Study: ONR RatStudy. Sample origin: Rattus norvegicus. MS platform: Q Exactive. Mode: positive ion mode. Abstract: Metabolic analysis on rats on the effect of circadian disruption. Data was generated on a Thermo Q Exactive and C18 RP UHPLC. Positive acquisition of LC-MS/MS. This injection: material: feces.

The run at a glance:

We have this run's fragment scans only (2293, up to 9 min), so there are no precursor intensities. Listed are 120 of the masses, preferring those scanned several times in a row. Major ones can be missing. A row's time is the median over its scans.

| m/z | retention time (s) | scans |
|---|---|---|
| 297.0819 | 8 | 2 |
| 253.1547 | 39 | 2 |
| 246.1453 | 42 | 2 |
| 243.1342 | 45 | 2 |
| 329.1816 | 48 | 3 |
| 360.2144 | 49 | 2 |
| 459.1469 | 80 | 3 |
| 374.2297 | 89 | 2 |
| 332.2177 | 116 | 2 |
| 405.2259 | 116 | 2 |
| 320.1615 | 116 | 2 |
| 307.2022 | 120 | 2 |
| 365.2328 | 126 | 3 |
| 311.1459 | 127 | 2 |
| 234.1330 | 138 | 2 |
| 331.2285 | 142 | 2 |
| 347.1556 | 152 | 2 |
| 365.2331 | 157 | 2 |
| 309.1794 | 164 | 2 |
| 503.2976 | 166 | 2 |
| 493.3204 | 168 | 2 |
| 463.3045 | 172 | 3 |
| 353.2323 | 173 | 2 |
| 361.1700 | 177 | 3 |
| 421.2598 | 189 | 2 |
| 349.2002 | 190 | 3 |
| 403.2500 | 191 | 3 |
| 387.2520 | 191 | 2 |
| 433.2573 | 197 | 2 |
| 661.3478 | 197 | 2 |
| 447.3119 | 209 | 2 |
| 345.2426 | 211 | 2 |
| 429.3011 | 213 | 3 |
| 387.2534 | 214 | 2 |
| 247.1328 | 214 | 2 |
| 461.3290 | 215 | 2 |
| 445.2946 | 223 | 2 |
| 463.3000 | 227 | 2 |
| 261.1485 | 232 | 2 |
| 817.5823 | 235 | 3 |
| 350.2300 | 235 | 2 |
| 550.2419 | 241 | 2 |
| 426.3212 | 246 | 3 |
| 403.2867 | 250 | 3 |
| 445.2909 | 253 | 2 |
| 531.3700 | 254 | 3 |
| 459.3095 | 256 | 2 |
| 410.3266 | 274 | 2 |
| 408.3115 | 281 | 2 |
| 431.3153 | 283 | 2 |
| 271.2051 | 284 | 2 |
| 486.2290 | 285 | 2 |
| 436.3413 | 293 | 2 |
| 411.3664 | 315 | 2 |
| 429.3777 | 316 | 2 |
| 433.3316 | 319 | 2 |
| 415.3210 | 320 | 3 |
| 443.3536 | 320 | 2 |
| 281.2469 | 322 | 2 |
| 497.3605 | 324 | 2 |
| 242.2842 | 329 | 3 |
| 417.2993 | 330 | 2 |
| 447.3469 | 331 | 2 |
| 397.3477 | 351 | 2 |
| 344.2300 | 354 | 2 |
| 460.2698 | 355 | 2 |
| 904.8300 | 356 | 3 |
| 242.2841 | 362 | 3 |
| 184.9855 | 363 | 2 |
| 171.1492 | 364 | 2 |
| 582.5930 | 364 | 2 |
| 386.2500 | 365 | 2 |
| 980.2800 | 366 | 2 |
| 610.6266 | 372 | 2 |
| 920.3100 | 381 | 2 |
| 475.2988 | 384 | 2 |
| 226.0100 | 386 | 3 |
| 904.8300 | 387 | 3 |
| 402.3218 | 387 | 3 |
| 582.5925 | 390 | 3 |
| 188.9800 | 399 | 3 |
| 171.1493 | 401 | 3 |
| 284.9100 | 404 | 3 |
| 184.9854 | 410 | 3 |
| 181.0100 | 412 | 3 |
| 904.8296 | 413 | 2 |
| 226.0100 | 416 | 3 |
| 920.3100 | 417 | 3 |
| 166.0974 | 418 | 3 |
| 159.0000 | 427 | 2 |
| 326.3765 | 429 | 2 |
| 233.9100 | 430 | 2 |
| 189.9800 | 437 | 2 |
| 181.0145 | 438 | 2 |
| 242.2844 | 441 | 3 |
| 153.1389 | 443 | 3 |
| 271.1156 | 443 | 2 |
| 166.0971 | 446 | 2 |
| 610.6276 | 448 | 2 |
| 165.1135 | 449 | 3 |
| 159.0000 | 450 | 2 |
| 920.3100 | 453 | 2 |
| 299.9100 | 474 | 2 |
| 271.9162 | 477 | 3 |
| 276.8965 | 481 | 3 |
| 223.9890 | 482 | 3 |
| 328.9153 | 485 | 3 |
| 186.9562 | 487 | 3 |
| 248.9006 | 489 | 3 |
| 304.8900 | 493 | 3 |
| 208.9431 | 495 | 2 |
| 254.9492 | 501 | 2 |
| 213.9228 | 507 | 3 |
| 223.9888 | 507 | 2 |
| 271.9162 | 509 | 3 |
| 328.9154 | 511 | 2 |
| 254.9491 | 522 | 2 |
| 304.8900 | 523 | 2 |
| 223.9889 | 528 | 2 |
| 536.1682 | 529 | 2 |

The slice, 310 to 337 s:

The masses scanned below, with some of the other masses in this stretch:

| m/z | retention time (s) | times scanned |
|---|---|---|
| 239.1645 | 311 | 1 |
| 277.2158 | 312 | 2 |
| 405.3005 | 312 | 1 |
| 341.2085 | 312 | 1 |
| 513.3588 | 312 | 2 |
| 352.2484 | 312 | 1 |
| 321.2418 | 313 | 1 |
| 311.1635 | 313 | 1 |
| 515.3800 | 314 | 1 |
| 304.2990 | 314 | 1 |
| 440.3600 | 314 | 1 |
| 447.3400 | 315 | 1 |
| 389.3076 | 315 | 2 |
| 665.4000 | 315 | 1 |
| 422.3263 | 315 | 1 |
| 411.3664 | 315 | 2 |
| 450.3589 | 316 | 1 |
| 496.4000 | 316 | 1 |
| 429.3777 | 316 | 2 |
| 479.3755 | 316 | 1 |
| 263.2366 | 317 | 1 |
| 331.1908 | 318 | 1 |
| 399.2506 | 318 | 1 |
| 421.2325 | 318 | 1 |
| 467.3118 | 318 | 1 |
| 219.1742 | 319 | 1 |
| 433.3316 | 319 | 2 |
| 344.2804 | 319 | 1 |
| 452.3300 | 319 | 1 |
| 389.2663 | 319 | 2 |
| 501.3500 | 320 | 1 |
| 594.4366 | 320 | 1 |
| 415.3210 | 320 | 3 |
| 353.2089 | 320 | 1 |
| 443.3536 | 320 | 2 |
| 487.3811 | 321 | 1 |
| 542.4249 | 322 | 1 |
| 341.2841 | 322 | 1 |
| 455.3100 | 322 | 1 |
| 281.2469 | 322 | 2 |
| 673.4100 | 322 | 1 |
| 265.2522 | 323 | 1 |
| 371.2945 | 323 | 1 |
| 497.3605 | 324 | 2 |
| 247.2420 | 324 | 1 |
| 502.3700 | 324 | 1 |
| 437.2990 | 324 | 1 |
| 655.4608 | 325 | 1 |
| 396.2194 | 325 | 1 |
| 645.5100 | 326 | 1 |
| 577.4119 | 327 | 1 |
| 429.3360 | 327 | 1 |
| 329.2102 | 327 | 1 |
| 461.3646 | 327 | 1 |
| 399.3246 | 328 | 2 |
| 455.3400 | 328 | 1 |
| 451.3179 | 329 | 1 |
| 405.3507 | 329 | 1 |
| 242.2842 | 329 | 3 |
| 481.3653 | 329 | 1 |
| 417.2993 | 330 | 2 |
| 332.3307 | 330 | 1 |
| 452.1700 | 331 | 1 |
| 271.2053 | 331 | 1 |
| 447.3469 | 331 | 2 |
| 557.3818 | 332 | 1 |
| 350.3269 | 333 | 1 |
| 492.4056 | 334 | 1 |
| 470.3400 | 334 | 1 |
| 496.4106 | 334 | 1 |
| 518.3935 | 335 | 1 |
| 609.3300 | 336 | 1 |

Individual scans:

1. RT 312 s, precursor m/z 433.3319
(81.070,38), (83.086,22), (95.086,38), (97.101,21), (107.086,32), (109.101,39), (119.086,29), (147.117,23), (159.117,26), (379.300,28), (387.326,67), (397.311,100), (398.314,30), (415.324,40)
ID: Composition C27H45O4+; not identified further. (p = 0.99).
Assigned peaks:
- 81.070 = C6H9+
- 83.086 = C6H11+
- 95.086 = C7H11+
- 97.101 = C7H13+
- 107.086 = C8H11+
- 109.101 = C8H13+
- 119.086 = C9H11+
- 147.117 = C11H15+
- 159.117 = C12H15+
- 379.300 = C27H39O+ loss of 3 H2O
- 387.326 = C26H43O2+ loss of CH2O2
- 397.311 = C27H41O2+ loss of 2 H2O
Candidates for C27H44O4 [M+H]+, with the chance of each:
- 0.05 3beta,7alpha-Dihydroxy-5-cholestenoate, CC(CCCC(C)C1CCC2C3C(O)C=C4CC(O)CCC4(C)C3CCC12C)C(=O)O
- 0.03 3beta,4beta-dihydroxycholest-5-en-26-oate, CC(CCCC(C)C1CCC2C3CC=C4C(O)C(O)CCC4(C)C3CCC12C)C(=O)O
- 0.03 Calcitetrol, C=C1C(=CC=C2CCCC3(C)C2CCC3C(C)CCC(O)C(C)(C)O)CC(O)CC1O
- 0.89 not listed

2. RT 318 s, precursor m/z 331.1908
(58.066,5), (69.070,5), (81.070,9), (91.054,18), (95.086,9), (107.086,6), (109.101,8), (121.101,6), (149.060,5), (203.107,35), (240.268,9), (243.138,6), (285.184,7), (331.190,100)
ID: Composition C20H27O4+; not identified further. (p = 1.00).
Assigned peaks:
- 69.070 = C5H9+
- 81.070 = C6H9+
- 91.054 = C7H7+
- 95.086 = C7H11+
- 107.086 = C8H11+
- 109.101 = C8H13+
- 149.060 = C9H9O2+
- 203.107 = C13H15O2+
- 243.138 = C16H19O2+ loss of C4H8O2
- 285.184 = C19H25O2+ loss of CH2O2
- 331.190 = C20H27O4+ precursor

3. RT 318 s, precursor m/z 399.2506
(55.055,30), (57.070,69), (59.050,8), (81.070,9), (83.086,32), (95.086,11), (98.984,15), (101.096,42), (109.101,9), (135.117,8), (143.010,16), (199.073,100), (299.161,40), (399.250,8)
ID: Tri(butoxyethyl)phosphate, CCCCOCCOP(=O)(OCCOCCCC)OCCOCCCC; C18H39O7P, [M+H]+. No standard was run. (p = 0.93).
Assigned peaks:
- 55.055 = C4H7+
- 57.070 = C4H9+
- 59.050 = C3H7O+
- 81.070 = C6H9+
- 83.086 = C6H11+
- 95.086 = C7H11+
- 98.984 = H4O4P+
- 101.096 = C6H13O+
- 109.101 = C8H13+
- 135.117 = C10H15+
- 143.010 = C2H8O5P+
- 199.073 = C6H16O5P+
- 299.161 = C12H28O6P+
- 399.250 = C18H40O7P+ precursor
Candidates for C18H39O7P [M+H]+, with the chance of each:
- 0.93 Tri(butoxyethyl)phosphate, CCCCOCCOP(=O)(OCCOCCCC)OCCOCCCC
- 0.07 not listed

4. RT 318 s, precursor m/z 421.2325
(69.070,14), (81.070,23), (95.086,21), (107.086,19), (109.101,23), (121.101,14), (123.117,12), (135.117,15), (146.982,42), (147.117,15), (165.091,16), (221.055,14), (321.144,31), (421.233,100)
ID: Elutes with scan 3, and together they fit one molecule, C18H39O7P, as [M+H]+ there and [M+Na]+ here. Tri(butoxyethyl)phosphate, CCCCOCCOP(=O)(OCCOCCCC)OCCOCCCC; C18H39O7P, [M+Na]+. No standard was run. A better scan would help confirm this. (p = 0.93).
Assigned peaks:
- 69.070 = C5H9+
- 81.070 = C6H9+
- 95.086 = C7H11+
- 107.086 = C8H11+
- 109.101 = C8H13+
- 123.117 = C9H15+
- 135.117 = C10H15+
- 146.982 = C2H5NaO4P+
- 147.117 = C11H15+
- 165.091 = C10H13O2+
- 221.055 = C6H15NaO5P+
- 321.144 = C12H27NaO6P+
- 421.233 = C18H39NaO7P+ precursor
Candidates for C18H39O7P [M+Na]+, with the chance of each:
- 0.93 Tri(butoxyethyl)phosphate, CCCCOCCOP(=O)(OCCOCCCC)OCCOCCCC
- 0.07 not listed

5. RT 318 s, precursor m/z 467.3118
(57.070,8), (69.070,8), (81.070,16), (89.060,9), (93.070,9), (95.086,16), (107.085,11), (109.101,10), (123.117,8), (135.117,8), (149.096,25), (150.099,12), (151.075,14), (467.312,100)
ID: Candidate ion formulas, none certain: C25H43N2O6+, score 0.25. Fragments with one fitting formula: 135.117 C10H15+, 123.117 C9H15+, 109.101 C8H13+, 107.085 C8H11+, 95.086 C7H11+, 93.070 C7H9+, 89.060 C4H9O2+, 81.070 C6H9+, 69.070 C5H9+, 57.070 C4H9+. Commonly read as 89.060 (polyethylene glycol unit), though other structures fit.

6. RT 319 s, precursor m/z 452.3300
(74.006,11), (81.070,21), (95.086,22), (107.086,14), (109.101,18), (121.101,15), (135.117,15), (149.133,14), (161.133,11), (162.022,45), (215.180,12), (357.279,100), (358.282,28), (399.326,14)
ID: Fragments with one fitting formula: 161.133 C12H17+, 149.133 C11H17+, 135.117 C10H15+, 109.101 C8H13+, 107.086 C8H11+, 95.086 C7H11+, 81.070 C6H9+.

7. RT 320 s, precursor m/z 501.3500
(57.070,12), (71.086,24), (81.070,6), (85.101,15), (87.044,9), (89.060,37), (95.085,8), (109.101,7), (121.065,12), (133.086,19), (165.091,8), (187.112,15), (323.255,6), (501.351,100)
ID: Fragments with one fitting formula: 109.101 C8H13+, 95.085 C7H11+, 89.060 C4H9O2+, 87.044 C4H7O2+, 85.101 C6H13+, 81.070 C6H9+, 71.086 C5H11+, 57.070 C4H9+. Commonly read as 89.060 (polyethylene glycol unit), though other structures fit.

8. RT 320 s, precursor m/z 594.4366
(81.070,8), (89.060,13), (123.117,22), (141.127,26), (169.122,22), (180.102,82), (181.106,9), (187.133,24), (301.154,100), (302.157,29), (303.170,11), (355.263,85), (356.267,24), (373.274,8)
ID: Tentative composition C34H60NO7+. (p = 0.89). Likely class: Steroids and steroid derivatives.
Assigned peaks:
- 81.070 = C6H9+
- 123.117 = C9H15+
- 141.127 = C9H17O+
- 169.122 = C10H17O2+
- 180.102 = C10H14NO2+
- 187.133 = C10H19O3+
- 301.154 = C14H23NO6+•
- 373.274 = C24H37O3+

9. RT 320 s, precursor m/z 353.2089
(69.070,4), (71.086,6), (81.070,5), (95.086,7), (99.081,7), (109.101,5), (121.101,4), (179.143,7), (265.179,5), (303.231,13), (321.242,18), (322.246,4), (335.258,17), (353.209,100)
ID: Tentative composition C21H30NaO3+. A better scan would help confirm this. (p = 0.74).
Assigned peaks:
- 69.070 = C5H9+
- 71.086 = C5H11+
- 81.070 = C6H9+
- 95.086 = C7H11+
- 99.081 = C6H11O+
- 109.101 = C8H13+
- 179.143 = C12H19O+
- 353.209 = C21H30NaO3+ precursor

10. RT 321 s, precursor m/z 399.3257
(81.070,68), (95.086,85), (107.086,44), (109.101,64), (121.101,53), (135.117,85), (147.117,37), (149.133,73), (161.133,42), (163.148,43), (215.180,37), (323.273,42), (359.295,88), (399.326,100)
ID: Composition C27H43O2+; not identified further. (p = 1.00). Likely class: Steroids and steroid derivatives.
Assigned peaks:
- 81.070 = C6H9+
- 95.086 = C7H11+
- 107.086 = C8H11+
- 109.101 = C8H13+
- 135.117 = C10H15+
- 147.117 = C11H15+
- 149.133 = C11H17+
- 161.133 = C12H17+
- 163.148 = C12H19+
- 215.180 = C16H23+
- 323.273 = C24H35+ loss of C3H8O2
- 359.295 = C24H39O2+ loss of C3H4
- 399.326 = C27H43O2+ precursor

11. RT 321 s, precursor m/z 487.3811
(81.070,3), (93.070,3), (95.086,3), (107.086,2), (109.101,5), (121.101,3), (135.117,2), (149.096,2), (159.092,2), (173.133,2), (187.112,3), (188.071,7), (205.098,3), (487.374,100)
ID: Tentative composition C31H51O4+. A better scan would help confirm this. (p = 0.72).
Assigned peaks:
- 81.070 = C6H9+
- 93.070 = C7H9+
- 95.086 = C7H11+
- 107.086 = C8H11+
- 109.101 = C8H13+
- 135.117 = C10H15+
- 149.096 = C10H13O+
- 173.133 = C13H17+
- 187.112 = C13H15O+
- 487.374 = C31H51O4+ precursor

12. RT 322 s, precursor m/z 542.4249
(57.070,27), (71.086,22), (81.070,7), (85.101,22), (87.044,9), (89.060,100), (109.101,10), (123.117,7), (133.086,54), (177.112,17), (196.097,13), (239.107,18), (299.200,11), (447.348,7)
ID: [M+NH4]+ of C27H56O9; a weak lead is CCCCCCCCCCCOCCOCCOCCOCCOCCOCCOCCOCCO or something close to it. (p = 0.51). Likely class: Organooxygen compounds.
Assigned peaks:
- 57.070 = C4H9+
- 71.086 = C5H11+
- 81.070 = C6H9+
- 85.101 = C6H13+
- 87.044 = C4H7O2+
- 89.060 = C4H9O2+
- 109.101 = C8H13+
- 123.117 = C9H15+
- 133.086 = C6H13O3+
- 177.112 = C8H17O4+
- 196.097 = C10H14NO3+
Candidates for C27H56O9 [M+NH4]+, with the chance of each:
- 0.42 CCCCCCCCCCCOCCOCCOCCOCCOCCOCCOCCOCCO
- 0.58 not listed

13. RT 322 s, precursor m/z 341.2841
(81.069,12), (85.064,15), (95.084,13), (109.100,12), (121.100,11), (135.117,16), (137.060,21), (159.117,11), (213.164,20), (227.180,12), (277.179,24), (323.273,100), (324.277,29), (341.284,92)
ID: Composition C24H37O+; not identified further. (p = 0.98). Likely class: Steroids and steroid derivatives. A better scan would help confirm this.
Assigned peaks:
- 135.117 = C10H15+
- 159.117 = C12H15+
- 213.164 = C16H21+
- 227.180 = C17H23+
- 323.273 = C24H35+ loss of H2O
- 341.284 = C24H37O+ precursor

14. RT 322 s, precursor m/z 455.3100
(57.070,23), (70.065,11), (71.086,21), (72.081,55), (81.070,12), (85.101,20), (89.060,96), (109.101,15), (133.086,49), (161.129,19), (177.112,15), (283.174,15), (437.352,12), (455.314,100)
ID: Candidate ion formulas, none certain: C24H43N2O6+, score 0.15. Fragments with one fitting formula: 109.101 C8H13+, 89.060 C4H9O2+, 85.101 C6H13+, 81.070 C6H9+, 72.081 C4H10N+, 71.086 C5H11+, 70.065 C4H8N+, 57.070 C4H9+. Commonly read as 89.060 (polyethylene glycol unit), though other structures fit.

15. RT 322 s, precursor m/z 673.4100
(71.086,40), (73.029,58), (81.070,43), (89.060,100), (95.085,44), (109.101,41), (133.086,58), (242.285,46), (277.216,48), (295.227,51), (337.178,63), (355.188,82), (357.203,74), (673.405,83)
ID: Tentative composition C40H58NaO7+. Another ion of the same compound would help confirm this. (p = 0.63).
Assigned peaks:
- 71.086 = C5H11+
- 73.029 = C3H5O2+
- 81.070 = C6H9+
- 95.085 = C7H11+
- 109.101 = C8H13+
- 277.216 = C18H29O2+
- 357.203 = C20H30NaO4+
- 673.405 = C40H58NaO7+ precursor

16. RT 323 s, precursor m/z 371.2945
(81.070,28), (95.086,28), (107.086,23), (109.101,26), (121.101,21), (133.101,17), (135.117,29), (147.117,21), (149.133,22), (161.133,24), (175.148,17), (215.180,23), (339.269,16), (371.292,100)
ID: Composition C25H39O2+; not identified further. (p = 1.00). Likely class: Steroids and steroid derivatives.
Assigned peaks:
- 81.070 = C6H9+
- 95.086 = C7H11+
- 107.086 = C8H11+
- 109.101 = C8H13+
- 133.101 = C10H13+
- 135.117 = C10H15+
- 147.117 = C11H15+
- 149.133 = C11H17+
- 161.133 = C12H17+
- 175.148 = C13H19+
- 215.180 = C16H23+
- 339.269 = C24H35O+ loss of CH4O
- 371.292 = C25H39O2+ precursor

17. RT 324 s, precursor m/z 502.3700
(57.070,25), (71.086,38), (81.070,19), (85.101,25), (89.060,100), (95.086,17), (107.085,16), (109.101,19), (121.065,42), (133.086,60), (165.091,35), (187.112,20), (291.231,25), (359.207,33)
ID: [M+NH4]+ of C27H48O7; a weak lead is CCCCCCCCCc1ccc(OCCOCCOCCOCCOCCOCCO)cc1 or something close to it. A better scan would help confirm this. (p = 0.51).
Assigned peaks:
- 57.070 = C4H9+
- 71.086 = C5H11+
- 81.070 = C6H9+
- 85.101 = C6H13+
- 95.086 = C7H11+
- 107.085 = C8H11+
- 109.101 = C8H13+
- 121.065 = C8H9O+
- 165.091 = C10H13O2+
- 187.112 = C13H15O+
- 359.207 = C18H31O7+
Candidates for C27H48O7 [M+NH4]+, with the chance of each:
- 0.33 CCCCCCCCCc1ccc(OCCOCCOCCOCCOCCOCCO)cc1
- 0.12 CCCCCCC(C)(C)c1ccc(OCCOCCOCCOCCOCCOCCO)cc1
- 0.04 CCCCCCCCCc1ccccc1OCCOCCOCCOCCOCCOCCO
- 0.51 not listed

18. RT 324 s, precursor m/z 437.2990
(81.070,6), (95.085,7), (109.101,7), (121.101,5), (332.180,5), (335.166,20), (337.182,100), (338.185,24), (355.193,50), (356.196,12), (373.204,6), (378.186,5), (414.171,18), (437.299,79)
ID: Fragments with one fitting formula: 109.101 C8H13+, 95.085 C7H11+, 81.070 C6H9+.

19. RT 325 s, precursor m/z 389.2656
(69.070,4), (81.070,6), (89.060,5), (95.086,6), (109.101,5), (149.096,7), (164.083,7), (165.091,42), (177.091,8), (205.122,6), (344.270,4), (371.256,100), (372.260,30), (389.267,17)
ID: Ion C24H37O4+, likely [M+H]+ of C24H36O4; structure open. A better scan would help confirm this. (p = 0.75).
Assigned peaks:
- 81.070 = C6H9+
- 95.086 = C7H11+
- 109.101 = C8H13+
- 149.096 = C10H13O+
- 165.091 = C10H13O2+
- 177.091 = C11H13O2+
- 205.122 = C13H17O2+
- 371.256 = C24H35O3+ loss of H2O
- 389.267 = C24H37O4+ precursor
Candidates for C24H36O4 [M+H]+, with the chance of each:
- 0.12 CC(=CCCC(C)CCCC1(C)CCc2c(C)c(O)c(C)c(C)c2O1)C(=O)O (in silico)
- 0.88 not listed

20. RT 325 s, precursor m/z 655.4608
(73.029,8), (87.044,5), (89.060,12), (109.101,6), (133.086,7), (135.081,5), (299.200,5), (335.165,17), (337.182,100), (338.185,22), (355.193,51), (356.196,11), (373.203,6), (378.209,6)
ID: Fragments with one fitting formula: 109.101 C8H13+, 89.060 C4H9O2+, 87.044 C4H7O2+, 73.029 C3H5O2+.

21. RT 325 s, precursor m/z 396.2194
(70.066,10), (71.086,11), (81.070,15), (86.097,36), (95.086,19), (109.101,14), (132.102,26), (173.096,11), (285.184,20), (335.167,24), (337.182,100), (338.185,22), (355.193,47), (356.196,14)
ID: Tentative composition C21H34NO4S+. A better scan would help confirm this. (p = 0.77).
Assigned peaks:
- 70.066 = C4H8N+
- 71.086 = C5H11+
- 81.070 = C6H9+
- 86.097 = C5H12N+
- 95.086 = C7H11+
- 109.101 = C8H13+
- 132.102 = C6H14NO2+
- 173.096 = C12H13O+
- 285.184 = C19H25O2+
- 335.167 = C19H27O3S+ loss of C2H7NO
- 337.182 = C19H29O3S+ loss of C2H5NO
- 355.193 = C19H31O4S+ loss of C2H3N

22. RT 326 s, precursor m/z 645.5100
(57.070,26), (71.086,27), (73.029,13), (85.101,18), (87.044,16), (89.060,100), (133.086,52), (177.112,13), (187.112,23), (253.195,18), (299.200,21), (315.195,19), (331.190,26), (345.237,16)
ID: Fragments with one fitting formula: 89.060 C4H9O2+, 87.044 C4H7O2+, 85.101 C6H13+, 73.029 C3H5O2+, 71.086 C5H11+, 57.070 C4H9+. Commonly read as 89.060 (polyethylene glycol unit), though other structures fit.

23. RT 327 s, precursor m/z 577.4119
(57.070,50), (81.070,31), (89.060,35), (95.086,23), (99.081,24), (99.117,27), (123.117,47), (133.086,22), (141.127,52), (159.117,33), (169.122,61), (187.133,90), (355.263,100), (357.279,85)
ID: Tentative composition C34H57O7+. (p = 0.56).
Assigned peaks:
- 57.070 = C4H9+
- 81.070 = C6H9+
- 95.086 = C7H11+
- 99.081 = C6H11O+
- 99.117 = C7H15+
- 123.117 = C9H15+
- 141.127 = C9H17O+
- 159.117 = C12H15+
- 169.122 = C10H17O2+
- 187.133 = C10H19O3+
- 355.263 = C24H35O2+
- 357.279 = C24H37O2+

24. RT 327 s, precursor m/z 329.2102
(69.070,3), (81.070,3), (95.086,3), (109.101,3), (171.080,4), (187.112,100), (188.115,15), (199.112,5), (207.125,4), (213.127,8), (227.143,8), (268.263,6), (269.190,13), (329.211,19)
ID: [M+H]+ of C21H28O3; a weak lead is methyl 7-oxodehydroabietate, COC(=O)C1(C)CCCC2(C)c3ccc(C(C)C)cc3C(=O)CC12 or something close to it. (p = 0.50). Likely class: Prenol lipids.
Assigned peaks:
- 187.112 = C13H15O+
- 199.112 = C14H15O+
- 213.127 = C15H17O+
- 227.143 = C16H19O+
- 269.190 = C19H25O+ loss of C2H4O2
- 329.211 = C21H29O3+ precursor
Candidates for C21H28O3 [M+H]+, with the chance of each:
- 0.36 methyl 7-oxodehydroabietate, COC(=O)C1(C)CCCC2(C)c3ccc(C(C)C)cc3C(=O)CC12
- 0.06 COC(=O)C1(C)CCCC2(C)c3cc(O)c(C(C)C)cc3C=CC12
- 0.05 C=C(C)c1cc(O)cc2c1CCC1C(C)(C(=O)OC)CCCC21C
- 0.53 not listed

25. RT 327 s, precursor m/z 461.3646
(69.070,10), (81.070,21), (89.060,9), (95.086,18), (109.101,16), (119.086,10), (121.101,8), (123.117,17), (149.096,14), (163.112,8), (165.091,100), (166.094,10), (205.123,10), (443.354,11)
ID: Ion C29H49O4+, likely [M+H]+ of C29H48O4; structure open. (p = 0.90). Likely class: Prenol lipids.
Assigned peaks:
- 69.070 = C5H9+
- 81.070 = C6H9+
- 95.086 = C7H11+
- 109.101 = C8H13+
- 119.086 = C9H11+
- 123.117 = C9H15+
- 149.096 = C10H13O+
- 163.112 = C11H15O+
- 165.091 = C10H13O2+
- 205.123 = C13H17O2+
- 443.354 = C29H47O3+ loss of H2O

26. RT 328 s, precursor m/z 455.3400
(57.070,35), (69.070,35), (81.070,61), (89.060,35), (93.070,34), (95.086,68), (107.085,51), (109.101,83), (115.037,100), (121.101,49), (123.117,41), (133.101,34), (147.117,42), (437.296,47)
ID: Fragments with one fitting formula: 147.117 C11H15+, 133.101 C10H13+, 123.117 C9H15+, 109.101 C8H13+, 107.085 C8H11+, 95.086 C7H11+, 93.070 C7H9+, 89.060 C4H9O2+, 81.070 C6H9+, 69.070 C5H9+, 57.070 C4H9+. Commonly read as 89.060 (polyethylene glycol unit), though other structures fit.

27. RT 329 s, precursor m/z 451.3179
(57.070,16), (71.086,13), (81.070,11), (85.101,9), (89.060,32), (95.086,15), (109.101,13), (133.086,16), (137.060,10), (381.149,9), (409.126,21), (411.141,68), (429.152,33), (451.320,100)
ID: Tentative composition C30H43O3+. A better scan would help confirm this. (p = 0.81).
Assigned peaks:
- 57.070 = C4H9+
- 71.086 = C5H11+
- 81.070 = C6H9+
- 85.101 = C6H13+
- 95.086 = C7H11+
- 109.101 = C8H13+
- 137.060 = C8H9O2+
- 451.320 = C30H43O3+ precursor

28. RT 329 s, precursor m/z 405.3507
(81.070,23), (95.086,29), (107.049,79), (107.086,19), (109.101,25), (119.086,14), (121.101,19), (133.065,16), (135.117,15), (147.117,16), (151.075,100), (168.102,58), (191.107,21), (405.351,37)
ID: Composition C30H45+; not identified further. A better scan would help confirm this. (p = 0.91).
Assigned peaks:
- 81.070 = C6H9+
- 95.086 = C7H11+
- 107.086 = C8H11+
- 109.101 = C8H13+
- 119.086 = C9H11+
- 135.117 = C10H15+
- 147.117 = C11H15+
- 405.351 = C30H45+ precursor

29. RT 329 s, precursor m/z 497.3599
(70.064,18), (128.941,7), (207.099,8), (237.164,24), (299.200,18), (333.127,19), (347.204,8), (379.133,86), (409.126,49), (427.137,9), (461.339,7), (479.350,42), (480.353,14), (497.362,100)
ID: Losses from the precursor: H2O to 479.350. Fragments with one fitting formula: 70.064 C4H8N+. Commonly read as 70.064 (proline immonium), though other structures fit.

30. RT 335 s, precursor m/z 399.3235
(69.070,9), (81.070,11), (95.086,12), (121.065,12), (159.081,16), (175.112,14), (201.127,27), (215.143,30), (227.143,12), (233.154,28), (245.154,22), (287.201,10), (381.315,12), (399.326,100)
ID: Tentative composition C27H43O2+. (p = 0.74).
Assigned peaks:
- 69.070 = C5H9+
- 81.070 = C6H9+
- 95.086 = C7H11+
- 121.065 = C8H9O+
- 159.081 = C11H11O+
- 175.112 = C12H15O+
- 201.127 = C14H17O+
- 215.143 = C15H19O+
- 227.143 = C16H19O+
- 233.154 = C15H21O2+
- 245.154 = C16H21O2+
- 287.201 = C19H27O2+
- 381.315 = C27H41O+ loss of H2O
- 399.326 = C27H43O2+ precursor
Candidates for C27H42O2 [M+H]+, with the chance of each:
- 0.20 CC(C)CCCC(C)C1CCC2C3=C(CCC21C)C1(C)CCC(O)CC1=CC3=O
- 0.80 not listed

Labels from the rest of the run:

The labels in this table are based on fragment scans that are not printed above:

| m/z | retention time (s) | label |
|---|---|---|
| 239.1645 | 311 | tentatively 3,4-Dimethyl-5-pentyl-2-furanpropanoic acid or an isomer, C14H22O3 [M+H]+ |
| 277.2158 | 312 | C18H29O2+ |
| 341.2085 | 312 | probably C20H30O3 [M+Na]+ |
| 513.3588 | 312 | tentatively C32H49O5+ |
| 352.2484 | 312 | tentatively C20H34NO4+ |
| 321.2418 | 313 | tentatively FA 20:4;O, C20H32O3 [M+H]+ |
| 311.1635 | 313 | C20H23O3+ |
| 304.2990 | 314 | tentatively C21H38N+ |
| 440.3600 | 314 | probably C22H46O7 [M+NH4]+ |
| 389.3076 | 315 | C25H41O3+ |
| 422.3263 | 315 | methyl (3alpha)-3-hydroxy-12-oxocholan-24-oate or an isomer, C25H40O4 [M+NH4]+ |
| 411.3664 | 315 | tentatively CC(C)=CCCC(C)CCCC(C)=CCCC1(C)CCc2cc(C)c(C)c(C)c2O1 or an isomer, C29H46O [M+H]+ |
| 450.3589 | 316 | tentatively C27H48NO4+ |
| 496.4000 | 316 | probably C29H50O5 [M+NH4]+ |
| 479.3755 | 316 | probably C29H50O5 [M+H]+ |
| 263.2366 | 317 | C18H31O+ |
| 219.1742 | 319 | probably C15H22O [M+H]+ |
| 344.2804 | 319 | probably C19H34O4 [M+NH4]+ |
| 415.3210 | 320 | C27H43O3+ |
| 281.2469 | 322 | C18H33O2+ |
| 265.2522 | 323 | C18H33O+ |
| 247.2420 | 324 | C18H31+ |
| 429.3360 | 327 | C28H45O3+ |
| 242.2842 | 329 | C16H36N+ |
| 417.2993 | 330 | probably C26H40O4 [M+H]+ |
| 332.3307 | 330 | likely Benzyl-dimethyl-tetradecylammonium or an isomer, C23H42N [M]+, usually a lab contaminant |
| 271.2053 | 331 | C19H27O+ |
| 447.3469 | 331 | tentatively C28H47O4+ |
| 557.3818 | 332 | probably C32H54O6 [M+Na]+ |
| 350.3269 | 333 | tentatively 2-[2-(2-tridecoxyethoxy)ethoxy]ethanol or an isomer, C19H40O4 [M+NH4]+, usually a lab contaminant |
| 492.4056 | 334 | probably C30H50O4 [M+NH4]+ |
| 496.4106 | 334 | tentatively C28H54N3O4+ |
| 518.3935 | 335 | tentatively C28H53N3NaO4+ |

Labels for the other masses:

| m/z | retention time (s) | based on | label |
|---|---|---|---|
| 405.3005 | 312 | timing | probably [M+H]+ of the molecule that gives 422.3263 (C25H40O4) |
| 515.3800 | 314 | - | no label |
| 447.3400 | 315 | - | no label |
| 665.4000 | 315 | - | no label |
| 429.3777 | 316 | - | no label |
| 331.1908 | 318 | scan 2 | C20H27O4+ |
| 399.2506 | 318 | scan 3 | Tri(butoxyethyl)phosphate, C18H39O7P [M+H]+, usually a lab contaminant |
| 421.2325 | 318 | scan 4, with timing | probably [M+Na]+ of the molecule that gives 399.2506 (Tri(butoxyethyl)phosphate), usually a lab contaminant |
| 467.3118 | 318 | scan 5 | no label |
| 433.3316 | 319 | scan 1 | C27H45O4+ |
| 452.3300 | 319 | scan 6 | no label |
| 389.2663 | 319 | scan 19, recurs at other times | probably C24H36O4 [M+H]+ (perhaps background, or a peak's tail) |
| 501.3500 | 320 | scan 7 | no label |
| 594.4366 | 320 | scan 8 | tentatively C34H60NO7+ |
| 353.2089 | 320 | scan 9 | tentatively C21H30NaO3+ |
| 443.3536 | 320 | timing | probably [M+H-2H2O]+ of the molecule that gives 479.3755 (C29H50O5) |
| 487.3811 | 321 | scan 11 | tentatively C31H51O4+ |
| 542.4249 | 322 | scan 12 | tentatively CCCCCCCCCCCOCCOCCOCCOCCOCCOCCOCCOCCO or an isomer, C27H56O9 [M+NH4]+, usually a lab contaminant |
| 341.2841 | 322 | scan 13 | probably C24H37O+ |
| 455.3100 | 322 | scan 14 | no label |
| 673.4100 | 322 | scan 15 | tentatively C40H58NaO7+ |
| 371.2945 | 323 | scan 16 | C25H39O2+ |
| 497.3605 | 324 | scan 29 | no label |
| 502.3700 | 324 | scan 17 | tentatively CCCCCCCCCc1ccc(OCCOCCOCCOCCOCCOCCO)cc1 or an isomer, C27H48O7 [M+NH4]+, usually a lab contaminant |
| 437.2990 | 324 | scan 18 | no label |
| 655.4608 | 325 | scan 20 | no label |
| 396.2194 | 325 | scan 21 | tentatively C21H34NO4S+ |
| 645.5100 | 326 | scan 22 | no label |
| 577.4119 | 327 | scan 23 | tentatively C34H57O7+ |
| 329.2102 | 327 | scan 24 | tentatively methyl 7-oxodehydroabietate or an isomer, C21H28O3 [M+H]+ |
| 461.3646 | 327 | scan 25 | probably C29H48O4 [M+H]+ |
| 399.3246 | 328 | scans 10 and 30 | C27H43O2+ |
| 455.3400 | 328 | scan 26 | no label |
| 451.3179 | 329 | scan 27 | tentatively C30H43O3+ |
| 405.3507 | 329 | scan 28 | probably C30H45+ |
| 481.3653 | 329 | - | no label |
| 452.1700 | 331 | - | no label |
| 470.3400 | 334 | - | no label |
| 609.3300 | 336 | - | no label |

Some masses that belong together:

- At 315 s, 2 masses probably come from one molecule, methyl (3alpha)-3-hydroxy-12-oxocholan-24-oate or an isomer (C25H40O4): 422.3263 [M+NH4]+ and 405.3005 [M+H]+.
- At 316 s, 2 masses probably come from one molecule, C29H50O5: 479.3755 [M+H]+ and 443.3536 [M+H-2H2O]+.
- At 318 s, 2 masses probably come from one molecule, Tri(butoxyethyl)phosphate (C18H39O7P), usually a lab contaminant: 399.2506 [M+H]+ and 421.2325 [M+Na]+.